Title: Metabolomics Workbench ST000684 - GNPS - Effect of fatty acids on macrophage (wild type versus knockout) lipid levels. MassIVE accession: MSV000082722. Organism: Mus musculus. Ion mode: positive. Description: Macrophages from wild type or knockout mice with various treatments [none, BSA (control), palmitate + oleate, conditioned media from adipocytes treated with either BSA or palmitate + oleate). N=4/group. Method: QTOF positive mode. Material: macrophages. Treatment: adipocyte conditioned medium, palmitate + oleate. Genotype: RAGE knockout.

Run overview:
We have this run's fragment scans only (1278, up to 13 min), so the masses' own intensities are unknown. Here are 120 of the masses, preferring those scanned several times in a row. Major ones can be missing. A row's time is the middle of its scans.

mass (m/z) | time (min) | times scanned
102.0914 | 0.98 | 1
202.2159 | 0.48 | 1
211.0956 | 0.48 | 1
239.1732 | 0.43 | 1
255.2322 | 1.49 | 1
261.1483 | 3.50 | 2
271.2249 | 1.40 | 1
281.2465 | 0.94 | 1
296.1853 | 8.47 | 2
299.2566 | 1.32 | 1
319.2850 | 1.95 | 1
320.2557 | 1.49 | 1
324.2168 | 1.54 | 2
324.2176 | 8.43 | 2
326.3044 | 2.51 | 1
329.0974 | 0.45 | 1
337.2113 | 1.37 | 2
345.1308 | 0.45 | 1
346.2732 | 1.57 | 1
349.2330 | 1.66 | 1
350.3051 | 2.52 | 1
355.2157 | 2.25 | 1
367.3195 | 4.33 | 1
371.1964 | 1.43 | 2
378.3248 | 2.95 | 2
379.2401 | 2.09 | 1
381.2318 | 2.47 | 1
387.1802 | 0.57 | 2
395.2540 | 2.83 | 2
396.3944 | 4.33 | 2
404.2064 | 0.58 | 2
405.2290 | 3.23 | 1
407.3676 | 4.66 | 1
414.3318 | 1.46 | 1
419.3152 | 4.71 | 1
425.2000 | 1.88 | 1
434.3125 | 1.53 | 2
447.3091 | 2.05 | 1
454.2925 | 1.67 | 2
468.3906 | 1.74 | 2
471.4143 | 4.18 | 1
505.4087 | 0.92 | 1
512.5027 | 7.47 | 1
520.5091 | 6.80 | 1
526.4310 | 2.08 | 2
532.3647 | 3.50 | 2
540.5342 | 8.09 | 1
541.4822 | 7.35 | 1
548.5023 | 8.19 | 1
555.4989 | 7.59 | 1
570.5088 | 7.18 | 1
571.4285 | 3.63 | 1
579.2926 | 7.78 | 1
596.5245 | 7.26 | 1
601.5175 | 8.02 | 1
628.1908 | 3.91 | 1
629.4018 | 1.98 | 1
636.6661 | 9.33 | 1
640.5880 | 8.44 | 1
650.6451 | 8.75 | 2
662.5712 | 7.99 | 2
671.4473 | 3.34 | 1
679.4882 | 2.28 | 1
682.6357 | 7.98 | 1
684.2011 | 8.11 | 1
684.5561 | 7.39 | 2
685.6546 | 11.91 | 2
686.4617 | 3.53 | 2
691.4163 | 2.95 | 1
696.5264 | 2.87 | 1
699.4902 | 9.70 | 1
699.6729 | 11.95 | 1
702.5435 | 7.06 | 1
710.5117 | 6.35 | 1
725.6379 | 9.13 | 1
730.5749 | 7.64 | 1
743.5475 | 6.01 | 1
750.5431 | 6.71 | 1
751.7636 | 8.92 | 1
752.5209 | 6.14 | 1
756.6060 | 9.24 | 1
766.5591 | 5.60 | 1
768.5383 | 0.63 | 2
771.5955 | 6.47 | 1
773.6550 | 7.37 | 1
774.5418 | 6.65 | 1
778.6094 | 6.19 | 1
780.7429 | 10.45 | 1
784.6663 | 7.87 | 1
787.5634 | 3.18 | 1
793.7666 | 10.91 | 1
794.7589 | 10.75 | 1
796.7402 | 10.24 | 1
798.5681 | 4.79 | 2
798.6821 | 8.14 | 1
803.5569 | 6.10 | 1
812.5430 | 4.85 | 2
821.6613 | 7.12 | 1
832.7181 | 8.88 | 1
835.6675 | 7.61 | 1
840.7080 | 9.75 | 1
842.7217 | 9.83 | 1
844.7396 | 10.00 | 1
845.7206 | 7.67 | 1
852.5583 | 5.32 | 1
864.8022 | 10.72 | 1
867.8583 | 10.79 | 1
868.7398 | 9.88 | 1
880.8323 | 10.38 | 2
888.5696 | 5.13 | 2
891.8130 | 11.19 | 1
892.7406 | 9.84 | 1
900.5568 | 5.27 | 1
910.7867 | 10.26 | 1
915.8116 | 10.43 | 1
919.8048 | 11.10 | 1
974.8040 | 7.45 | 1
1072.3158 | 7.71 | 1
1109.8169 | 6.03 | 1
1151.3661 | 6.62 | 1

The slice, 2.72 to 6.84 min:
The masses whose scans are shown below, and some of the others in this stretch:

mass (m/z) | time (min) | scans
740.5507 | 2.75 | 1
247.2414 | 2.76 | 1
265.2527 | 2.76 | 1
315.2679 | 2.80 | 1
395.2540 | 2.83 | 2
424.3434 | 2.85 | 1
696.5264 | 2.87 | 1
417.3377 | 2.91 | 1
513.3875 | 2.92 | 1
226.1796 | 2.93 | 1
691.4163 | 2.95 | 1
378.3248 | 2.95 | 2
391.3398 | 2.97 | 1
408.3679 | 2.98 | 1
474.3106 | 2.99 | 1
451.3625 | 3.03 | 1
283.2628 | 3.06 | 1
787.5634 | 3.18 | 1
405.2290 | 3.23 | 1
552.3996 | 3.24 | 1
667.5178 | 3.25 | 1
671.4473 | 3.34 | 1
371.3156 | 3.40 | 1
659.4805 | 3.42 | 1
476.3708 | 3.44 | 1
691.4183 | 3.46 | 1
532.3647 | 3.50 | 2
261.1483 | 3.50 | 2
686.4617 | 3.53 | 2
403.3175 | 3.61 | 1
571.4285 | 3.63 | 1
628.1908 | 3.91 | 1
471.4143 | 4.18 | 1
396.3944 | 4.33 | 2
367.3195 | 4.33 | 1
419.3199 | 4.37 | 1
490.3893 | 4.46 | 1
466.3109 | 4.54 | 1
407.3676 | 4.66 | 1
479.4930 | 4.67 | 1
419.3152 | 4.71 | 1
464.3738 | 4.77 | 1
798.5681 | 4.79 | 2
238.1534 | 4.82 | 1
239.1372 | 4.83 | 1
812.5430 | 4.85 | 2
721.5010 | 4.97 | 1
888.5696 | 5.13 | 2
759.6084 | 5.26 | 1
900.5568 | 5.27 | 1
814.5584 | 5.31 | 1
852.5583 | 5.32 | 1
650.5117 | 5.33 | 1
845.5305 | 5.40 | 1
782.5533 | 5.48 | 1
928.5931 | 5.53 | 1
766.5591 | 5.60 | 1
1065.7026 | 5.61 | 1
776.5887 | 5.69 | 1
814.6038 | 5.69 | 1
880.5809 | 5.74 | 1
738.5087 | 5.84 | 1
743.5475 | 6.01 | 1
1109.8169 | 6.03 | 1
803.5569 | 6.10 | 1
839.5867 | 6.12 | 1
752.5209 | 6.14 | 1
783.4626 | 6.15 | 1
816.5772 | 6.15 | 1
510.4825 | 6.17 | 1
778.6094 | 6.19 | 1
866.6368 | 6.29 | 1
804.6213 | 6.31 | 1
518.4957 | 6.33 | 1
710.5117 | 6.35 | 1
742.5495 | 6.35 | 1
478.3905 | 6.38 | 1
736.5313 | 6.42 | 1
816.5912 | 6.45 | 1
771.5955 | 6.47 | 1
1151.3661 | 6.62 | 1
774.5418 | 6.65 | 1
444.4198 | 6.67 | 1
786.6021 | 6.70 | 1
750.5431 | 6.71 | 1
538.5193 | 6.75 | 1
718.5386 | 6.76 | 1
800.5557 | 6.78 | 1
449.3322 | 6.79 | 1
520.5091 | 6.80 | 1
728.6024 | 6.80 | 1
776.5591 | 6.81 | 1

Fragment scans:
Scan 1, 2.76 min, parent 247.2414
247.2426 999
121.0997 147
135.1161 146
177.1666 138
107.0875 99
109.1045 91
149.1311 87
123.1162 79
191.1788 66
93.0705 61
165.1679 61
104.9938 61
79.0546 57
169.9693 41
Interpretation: The ion is C18H31+. Possibly formed in the source.

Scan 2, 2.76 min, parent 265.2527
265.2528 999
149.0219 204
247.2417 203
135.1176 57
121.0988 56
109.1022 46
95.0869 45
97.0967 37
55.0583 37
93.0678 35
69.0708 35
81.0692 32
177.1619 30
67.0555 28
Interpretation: The ion is C18H33O+. This ion alone may not settle the call.

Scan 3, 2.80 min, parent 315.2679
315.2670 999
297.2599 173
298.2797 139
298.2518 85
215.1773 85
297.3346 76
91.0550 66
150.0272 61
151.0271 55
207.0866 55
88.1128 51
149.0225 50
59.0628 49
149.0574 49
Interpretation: Tentative composition C22H35O+. This scan alone may not settle the call.

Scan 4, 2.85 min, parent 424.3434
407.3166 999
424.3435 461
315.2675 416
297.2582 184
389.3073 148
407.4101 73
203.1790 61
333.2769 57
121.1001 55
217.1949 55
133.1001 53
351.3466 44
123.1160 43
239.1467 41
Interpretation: Ion C25H46NO4+, likely [M+NH4]+ of C25H42O4; structure open. (p = 0.98). Likely class: Glycerolipids.
Peak assignments: 121.1001 = C9H13+; 123.1160 = C9H15+; 133.1001 = C10H13+; 203.1790 = C15H23+; 217.1949 = C16H25+; 297.2582 = C22H33+; 315.2675 = C22H35O+; 333.2769 = C22H37O2+ loss of C3H9NO2; 407.3166 = C25H43O4+ loss of NH3; 424.3435 = C25H46NO4+ (precursor)

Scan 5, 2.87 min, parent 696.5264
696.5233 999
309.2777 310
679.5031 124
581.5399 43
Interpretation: Tentatively CCCCCCCCC=CCCCCCCCC(=O)OCCOCCOCCOCCOCCOCCOCCOCCOCCO or a related isomer (C36H70O11, [M+NH4]+). This scan alone may not settle the call. (p = 0.58).
Peak assignments: 309.2777 = C20H37O2+; 696.5233 = C36H74NO11+ (precursor)

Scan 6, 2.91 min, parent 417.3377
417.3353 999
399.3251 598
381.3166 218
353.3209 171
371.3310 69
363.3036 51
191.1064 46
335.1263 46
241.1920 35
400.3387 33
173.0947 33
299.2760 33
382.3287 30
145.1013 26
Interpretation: Ion C27H45O3+, likely [M+H]+ of C27H44O3; structure open. (p = 0.80). Likely class: Steroids and steroid derivatives.
Peak assignments: 145.1013 = C11H13+; 191.1064 = C12H15O2+; 353.3209 = C26H41+ loss of CH2O2 + H2O; 363.3036 = C27H39+ loss of 3 H2O; 371.3310 = C26H43O+ loss of CH2O2; 381.3166 = C27H41O+ loss of 2 H2O; 399.3251 = C27H43O2+ loss of H2O; 417.3353 = C27H45O3+ (precursor)
Structure candidates for C27H44O3 [M+H]+, most likely first: 0.06 DHCEO, CC(C)CCCC(C)C1CCC2C3=CC(=O)C4(O)CC(O)CCC4(C)C3CCC21C; 0.06 CC(C)CCCC(C)C1CCC2C3CC(=O)C4CC(=O)C(O)CC4(C)C3CCC12C; 0.06 CC(C)CCCC(C)C1CCC2C3C(=O)C(=O)C4CC(O)CCC4(C)C3CCC12C; 0.05 2,22,25-trideoxyecdysone, CC(C)CCCC(C)C1CCC2(O)C3=CC(=O)C4CC(O)CCC4(C)C3CCC12C; 0.77 none of these

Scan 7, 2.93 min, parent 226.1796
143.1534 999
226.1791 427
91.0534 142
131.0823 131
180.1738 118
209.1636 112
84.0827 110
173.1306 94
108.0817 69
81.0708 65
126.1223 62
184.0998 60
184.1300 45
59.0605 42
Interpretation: The ion is C13H24NO2+. This scan alone may not settle the call.

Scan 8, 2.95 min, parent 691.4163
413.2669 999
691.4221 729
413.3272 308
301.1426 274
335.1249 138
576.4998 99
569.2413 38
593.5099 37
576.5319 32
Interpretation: Ranked ion formulas (unconfirmed): C37H59N2O10+ 0.14; C40H60NaO8+ 0.08. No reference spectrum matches.

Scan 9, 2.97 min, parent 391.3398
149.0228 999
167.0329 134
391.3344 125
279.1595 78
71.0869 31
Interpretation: No formula scored well. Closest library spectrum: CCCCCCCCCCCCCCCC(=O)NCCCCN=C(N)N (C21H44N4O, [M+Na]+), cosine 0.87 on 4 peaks; too weak to name it.

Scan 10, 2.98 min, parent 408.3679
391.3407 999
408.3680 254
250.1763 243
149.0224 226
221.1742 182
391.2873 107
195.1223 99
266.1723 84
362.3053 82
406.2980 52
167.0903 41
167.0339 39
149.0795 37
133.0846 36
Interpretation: Tentative composition C22H50NO5+. (p = 0.66).
Peak assignments: 167.0903 = C6H15O5+; 195.1223 = C8H19O5+; 221.1742 = C11H25O4+; 391.3407 = C22H47O5+ loss of NH3; 408.3680 = C22H50NO5+ (precursor)
Structure candidates for C22H46O5 [M+NH4]+, most likely first: 0.21 2-[2-[2-(2-tetradecoxyethoxy)ethoxy]ethoxy]ethanol, CCCCCCCCCCCCCCOCCOCCOCCOCCO; 0.14 CC(C)CCCC(C)CCCC(C)CCCOCC(O)COCC(O)CO; 0.03 3-(3-hexadecoxy-2-hydroxypropoxy)propane-1,2-diol, CCCCCCCCCCCCCCCCOCC(O)COCC(O)CO; 0.62 none of these

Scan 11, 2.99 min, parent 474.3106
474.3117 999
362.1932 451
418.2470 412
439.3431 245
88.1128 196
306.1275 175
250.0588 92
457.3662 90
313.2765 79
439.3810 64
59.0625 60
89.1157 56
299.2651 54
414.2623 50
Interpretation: Losses from the precursor: C4H8 to 418.2470. Fragments with one fitting formula: 88.1128 C5H14N+. No formula scored well. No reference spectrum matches.

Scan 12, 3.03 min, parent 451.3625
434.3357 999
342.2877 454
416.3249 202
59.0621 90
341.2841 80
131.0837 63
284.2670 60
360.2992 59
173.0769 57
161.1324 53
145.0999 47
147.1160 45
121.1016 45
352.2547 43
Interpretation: Tentative composition C27H48NO4+. What was isolated is the M+1 isotope of that ion.

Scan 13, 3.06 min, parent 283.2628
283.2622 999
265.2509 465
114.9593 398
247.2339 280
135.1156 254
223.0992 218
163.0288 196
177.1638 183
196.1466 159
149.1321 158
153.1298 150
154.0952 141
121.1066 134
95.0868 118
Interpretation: The ion is C18H35O2+.

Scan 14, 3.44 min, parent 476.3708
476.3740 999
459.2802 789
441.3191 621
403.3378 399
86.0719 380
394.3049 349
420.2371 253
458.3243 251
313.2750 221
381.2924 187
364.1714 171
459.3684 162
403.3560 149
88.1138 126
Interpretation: No formula scored well. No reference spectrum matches.

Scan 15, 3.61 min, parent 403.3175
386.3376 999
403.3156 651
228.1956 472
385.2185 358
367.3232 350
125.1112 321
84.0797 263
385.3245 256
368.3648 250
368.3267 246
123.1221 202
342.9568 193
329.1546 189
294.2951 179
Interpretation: No formula scored well. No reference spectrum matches.

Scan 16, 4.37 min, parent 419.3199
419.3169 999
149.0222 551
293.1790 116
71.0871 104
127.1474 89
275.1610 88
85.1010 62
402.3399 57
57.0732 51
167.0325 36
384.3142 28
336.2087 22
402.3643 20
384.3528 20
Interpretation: Fragments with one fitting formula: 127.1474 C9H19+, 85.1010 C6H13+. No formula scored well. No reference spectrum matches.

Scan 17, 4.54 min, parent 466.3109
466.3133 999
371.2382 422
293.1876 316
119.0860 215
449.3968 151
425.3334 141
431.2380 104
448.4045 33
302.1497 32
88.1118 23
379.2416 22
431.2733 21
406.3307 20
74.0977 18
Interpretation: Fragments with one fitting formula: 119.0860 C9H11+, 88.1118 C5H14N+. No formula scored well. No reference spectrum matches.

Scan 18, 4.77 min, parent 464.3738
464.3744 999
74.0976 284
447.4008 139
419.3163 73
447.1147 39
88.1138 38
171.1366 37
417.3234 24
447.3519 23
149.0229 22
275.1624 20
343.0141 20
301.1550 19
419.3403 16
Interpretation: Tentative composition C28H50NO4+.

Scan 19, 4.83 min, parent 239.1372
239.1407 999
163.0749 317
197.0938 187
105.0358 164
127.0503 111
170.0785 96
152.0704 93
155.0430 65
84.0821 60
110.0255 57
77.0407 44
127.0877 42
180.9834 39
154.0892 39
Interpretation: Fragments with one fitting formula: 152.0704 C8H10NO2+, 127.0503 C5H7N2O2+. No formula scored well. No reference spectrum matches.

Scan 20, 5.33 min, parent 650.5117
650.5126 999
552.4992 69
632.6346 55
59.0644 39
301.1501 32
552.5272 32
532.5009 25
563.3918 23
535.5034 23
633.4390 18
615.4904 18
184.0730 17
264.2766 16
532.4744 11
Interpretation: Probably PC O-27:0, C35H72NO7P, as [M+H]+.

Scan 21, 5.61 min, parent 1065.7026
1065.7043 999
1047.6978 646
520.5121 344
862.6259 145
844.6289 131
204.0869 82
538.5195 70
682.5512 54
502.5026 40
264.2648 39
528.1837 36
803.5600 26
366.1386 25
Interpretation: Ion C54H101N2O18+, likely [M+H]+ of C54H100N2O18; structure open. (p = 0.94). Likely class: Sphingolipids.
Peak assignments: 204.0869 = C8H14NO5+; 803.5600 = C42H79N2O12+; 844.6289 = C47H88O12+•; 862.6259 = C46H88NO13+; 1047.6978 = C54H99N2O17+ loss of H2O; 1065.7043 = C54H101N2O18+ (precursor)
Structure candidates for C54H100N2O18 [M+H]+, most likely first: 0.15 GA2 d18:1/16:0, CCCCCCCCCCCCCC=CC(O)C(COC1OC(CO)C(OC2OC(CO)C(OC3OC(CO)C(O)C(O)C3NC(C)=O)C(O)C2O)C(O)C1O)NC(=O)CCCCCCCCCCCCCCC; 0.08 CCCCCCCCCCCCCC=CC(O)C(COC1OC(CO)C(OC2OC(CO)C(O)C(OC3OC(CO)C(O)C(O)C3NC(C)=O)C2O)C(O)C1O)NC(=O)CCCCCCCCCCCCCCC; 0.77 none of these

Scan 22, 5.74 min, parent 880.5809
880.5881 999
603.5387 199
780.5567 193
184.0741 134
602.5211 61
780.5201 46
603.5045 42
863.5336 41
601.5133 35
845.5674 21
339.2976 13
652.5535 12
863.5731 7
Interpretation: Tentative composition C45H85NO13P+. What was isolated is the M+2 isotope of that ion. (p = 0.53)

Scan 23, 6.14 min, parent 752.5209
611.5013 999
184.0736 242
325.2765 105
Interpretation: The ion is C42H75NO8P+.

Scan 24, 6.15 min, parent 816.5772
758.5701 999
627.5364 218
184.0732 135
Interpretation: Tentative composition C42H84NNaO10P+. This ion alone may not settle the call. (p = 0.61).
Peak assignments: 627.5364 = C41H71O4+

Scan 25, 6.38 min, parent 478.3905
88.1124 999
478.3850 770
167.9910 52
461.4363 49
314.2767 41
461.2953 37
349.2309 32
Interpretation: Fragments with one fitting formula: 88.1124 C5H14N+. Ranked ion formulas (unconfirmed): C29H52NO4+ 0.67. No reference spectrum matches.

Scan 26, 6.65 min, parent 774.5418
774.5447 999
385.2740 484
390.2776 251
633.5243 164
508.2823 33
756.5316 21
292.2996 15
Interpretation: Ion C45H77NO7P+, likely [M+H]+ of C45H76NO7P; structure open. (p = 1.00). Likely class: Glycerophospholipids.
Peak assignments: 385.2740 = C25H37O3+; 508.2823 = C27H43NO6P+; 633.5243 = C43H69O3+; 756.5316 = C45H75NO6P+ loss of H2O; 774.5447 = C45H77NO7P+ (precursor)

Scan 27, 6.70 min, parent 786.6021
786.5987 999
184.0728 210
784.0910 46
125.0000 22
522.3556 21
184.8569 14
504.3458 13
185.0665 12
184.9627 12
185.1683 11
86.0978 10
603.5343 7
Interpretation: phosphatidylcholine; PC 36:2; C44H84NO8P; [M+H]+.
Peak assignments: 125.0000 = C2H6O4P+; 184.0728 = C5H15NO4P+; 504.3458 = C26H51NO6P+; 522.3556 = C26H53NO7P+; 786.5987 = C44H85NO8P+ (precursor)

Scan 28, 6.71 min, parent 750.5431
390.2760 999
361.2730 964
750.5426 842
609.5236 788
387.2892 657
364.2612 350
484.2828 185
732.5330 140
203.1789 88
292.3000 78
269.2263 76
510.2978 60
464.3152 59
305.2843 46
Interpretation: Ion C43H77NO7P+, likely [M+H]+ of C43H76NO7P; structure open. (p = 0.98). Likely class: Glycerophospholipids.
Peak assignments: 203.1789 = C15H23+; 269.2263 = C20H29+; 292.3000 = C20H38N+; 305.2843 = C21H37O+; 361.2730 = C23H37O3+; 387.2892 = C25H39O3+; 390.2760 = C20H41NO4P+; 464.3152 = C23H47NO6P+; 484.2828 = C25H43NO6P+; 510.2978 = C27H45NO6P+; 609.5236 = C41H69O3+; 732.5330 = C43H75NO6P+ loss of H2O; 750.5426 = C43H77NO7P+ (precursor)

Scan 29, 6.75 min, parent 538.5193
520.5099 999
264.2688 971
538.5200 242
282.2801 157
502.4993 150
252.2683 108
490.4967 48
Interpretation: Cer 18:1;O2/16:0, C34H67NO3, [M+H]+; ceramide by its class-specific fragments.
Peak assignments: 252.2683 = C17H34N+; 264.2688 = C18H34N+; 282.2801 = C18H36NO+; 490.4967 = C33H64NO+ loss of CH4O2; 502.4993 = C34H64NO+ loss of 2 H2O; 520.5099 = C34H66NO2+ loss of H2O; 538.5200 = C34H68NO3+ (precursor)

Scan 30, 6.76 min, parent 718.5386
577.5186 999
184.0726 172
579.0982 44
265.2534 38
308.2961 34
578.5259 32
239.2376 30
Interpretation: The ion is C39H77NO8P+. (p = 1.00). Likely class: Glycerophospholipids.
Peak assignments: 184.0726 = C5H15NO4P+; 577.5186 = C37H69O4+

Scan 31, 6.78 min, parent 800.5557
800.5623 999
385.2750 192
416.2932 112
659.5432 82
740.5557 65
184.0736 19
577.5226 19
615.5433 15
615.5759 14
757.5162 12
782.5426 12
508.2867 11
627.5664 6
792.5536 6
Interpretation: The ion is C47H79NO7P+. (p = 0.99). Likely class: Glycerophospholipids.
Peak assignments: 184.0736 = C5H15NO4P+; 385.2750 = C25H37O3+; 757.5162 = C45H74O7P+ loss of C2H5N; 800.5623 = C47H79NO7P+ (precursor)

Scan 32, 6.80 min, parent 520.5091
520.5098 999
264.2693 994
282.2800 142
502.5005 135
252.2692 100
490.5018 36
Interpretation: Comes out with scan 29, and together they fit one molecule, C34H67NO3, as [M+H]+ there and [M+H-H2O]+ here. The ion is then C34H66NO2+.
Peak assignments: 252.2692 = C17H34N+; 264.2693 = C18H34N+; 282.2800 = C18H36NO+; 520.5098 = C34H66NO2+ (precursor)

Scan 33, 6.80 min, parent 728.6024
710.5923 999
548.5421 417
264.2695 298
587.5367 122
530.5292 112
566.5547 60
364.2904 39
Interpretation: Ion C42H82NO8+, likely [M+H]+ of C42H81NO8; structure open. (p = 0.99). Likely class: Sphingolipids.
Peak assignments: 264.2695 = C18H34N+; 530.5292 = C36H68NO+; 548.5421 = C36H70NO2+; 587.5367 = C39H71O3+; 710.5923 = C42H80NO7+ loss of H2O

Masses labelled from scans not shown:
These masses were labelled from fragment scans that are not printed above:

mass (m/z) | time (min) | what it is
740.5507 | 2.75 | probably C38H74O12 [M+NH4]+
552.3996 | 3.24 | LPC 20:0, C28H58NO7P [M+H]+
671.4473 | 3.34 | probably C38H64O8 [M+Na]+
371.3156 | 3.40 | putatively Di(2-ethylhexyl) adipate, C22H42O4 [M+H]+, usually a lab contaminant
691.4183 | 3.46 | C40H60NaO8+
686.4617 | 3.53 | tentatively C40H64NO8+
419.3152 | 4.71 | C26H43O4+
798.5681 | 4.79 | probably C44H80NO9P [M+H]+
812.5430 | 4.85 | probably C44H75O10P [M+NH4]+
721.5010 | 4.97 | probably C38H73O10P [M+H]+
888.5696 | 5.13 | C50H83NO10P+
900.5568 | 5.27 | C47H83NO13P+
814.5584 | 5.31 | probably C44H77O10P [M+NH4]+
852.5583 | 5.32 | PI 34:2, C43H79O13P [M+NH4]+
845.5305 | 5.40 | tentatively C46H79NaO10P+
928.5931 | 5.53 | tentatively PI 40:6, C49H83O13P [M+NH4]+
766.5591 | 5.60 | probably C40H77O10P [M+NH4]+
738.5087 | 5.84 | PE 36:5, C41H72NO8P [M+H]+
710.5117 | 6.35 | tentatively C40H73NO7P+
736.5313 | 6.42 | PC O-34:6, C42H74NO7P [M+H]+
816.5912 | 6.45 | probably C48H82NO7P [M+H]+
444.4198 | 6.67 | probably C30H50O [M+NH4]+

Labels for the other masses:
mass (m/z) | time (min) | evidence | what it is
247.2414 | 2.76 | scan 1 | probably C18H31+
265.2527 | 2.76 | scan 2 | probably C18H33O+
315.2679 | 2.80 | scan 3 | tentatively C22H35O+
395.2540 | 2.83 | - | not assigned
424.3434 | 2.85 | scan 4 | probably C25H42O4 [M+NH4]+
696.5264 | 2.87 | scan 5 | tentatively CCCCCCCCC=CCCCCCCCC(=O)OCCOCCOCCOCCOCCOCCOCCOCCOCCO or an isomer, C36H70O11 [M+NH4]+, usually a lab contaminant
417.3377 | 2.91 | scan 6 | probably C27H44O3 [M+H]+
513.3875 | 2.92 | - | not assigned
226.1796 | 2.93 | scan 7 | probably C13H24NO2+
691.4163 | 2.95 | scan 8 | not assigned
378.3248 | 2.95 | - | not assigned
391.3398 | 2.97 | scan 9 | not assigned
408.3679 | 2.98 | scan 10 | tentatively C22H50NO5+
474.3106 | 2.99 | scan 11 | not assigned
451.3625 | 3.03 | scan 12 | perhaps an isotope peak of C27H48NO4+
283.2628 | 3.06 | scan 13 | probably C18H35O2+
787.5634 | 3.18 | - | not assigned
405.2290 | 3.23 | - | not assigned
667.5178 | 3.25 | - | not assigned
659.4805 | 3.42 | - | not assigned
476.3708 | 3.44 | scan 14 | not assigned
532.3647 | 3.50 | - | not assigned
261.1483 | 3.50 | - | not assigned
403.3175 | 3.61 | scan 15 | not assigned
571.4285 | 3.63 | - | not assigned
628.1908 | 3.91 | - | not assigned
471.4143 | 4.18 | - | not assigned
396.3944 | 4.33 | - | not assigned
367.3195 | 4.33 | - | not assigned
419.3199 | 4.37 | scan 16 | not assigned
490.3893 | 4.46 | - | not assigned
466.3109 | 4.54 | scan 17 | not assigned
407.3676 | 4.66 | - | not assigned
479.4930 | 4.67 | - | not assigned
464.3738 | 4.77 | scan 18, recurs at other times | tentatively C28H50NO4+ (perhaps background, or a peak's tail)
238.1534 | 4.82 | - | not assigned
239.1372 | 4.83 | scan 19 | not assigned
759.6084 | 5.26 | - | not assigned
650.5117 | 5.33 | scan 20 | likely PC O-27:0, C35H72NO7P [M+H]+
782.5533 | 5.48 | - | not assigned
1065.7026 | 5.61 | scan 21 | probably C54H100N2O18 [M+H]+
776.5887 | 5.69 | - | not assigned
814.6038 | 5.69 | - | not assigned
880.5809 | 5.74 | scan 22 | perhaps an isotope peak of C45H85NO13P+
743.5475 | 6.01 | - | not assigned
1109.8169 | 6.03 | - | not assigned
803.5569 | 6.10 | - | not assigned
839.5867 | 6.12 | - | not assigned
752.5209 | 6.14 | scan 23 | probably C42H75NO8P+
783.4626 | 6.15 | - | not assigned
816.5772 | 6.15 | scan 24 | tentatively C42H84NNaO10P+
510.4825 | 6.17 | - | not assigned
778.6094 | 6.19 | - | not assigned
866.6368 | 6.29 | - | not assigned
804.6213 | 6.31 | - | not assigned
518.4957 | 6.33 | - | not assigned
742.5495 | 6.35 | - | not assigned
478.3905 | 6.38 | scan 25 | not assigned
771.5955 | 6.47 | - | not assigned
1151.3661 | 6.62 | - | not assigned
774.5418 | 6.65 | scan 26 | probably C45H76NO7P [M+H]+
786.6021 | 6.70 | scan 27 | PC 36:2, C44H84NO8P [M+H]+
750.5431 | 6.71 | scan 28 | probably C43H76NO7P [M+H]+
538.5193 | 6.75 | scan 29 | Cer 18:1;O2/16:0, C34H67NO3 [M+H]+
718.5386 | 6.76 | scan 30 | C39H77NO8P+
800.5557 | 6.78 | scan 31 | C47H79NO7P+
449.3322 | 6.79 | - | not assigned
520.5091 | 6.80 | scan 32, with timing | probably [M+H-H2O]+ of the molecule that gives 538.5193 (Cer 18:1;O2/16:0)
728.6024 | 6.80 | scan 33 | probably C42H81NO8 [M+H]+
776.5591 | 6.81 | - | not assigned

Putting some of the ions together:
- At 6.75 min, 2 masses probably come from one molecule, Cer 18:1;O2/16:0 (C34H67NO3): 538.5193 [M+H]+ and 520.5091 [M+H-H2O]+.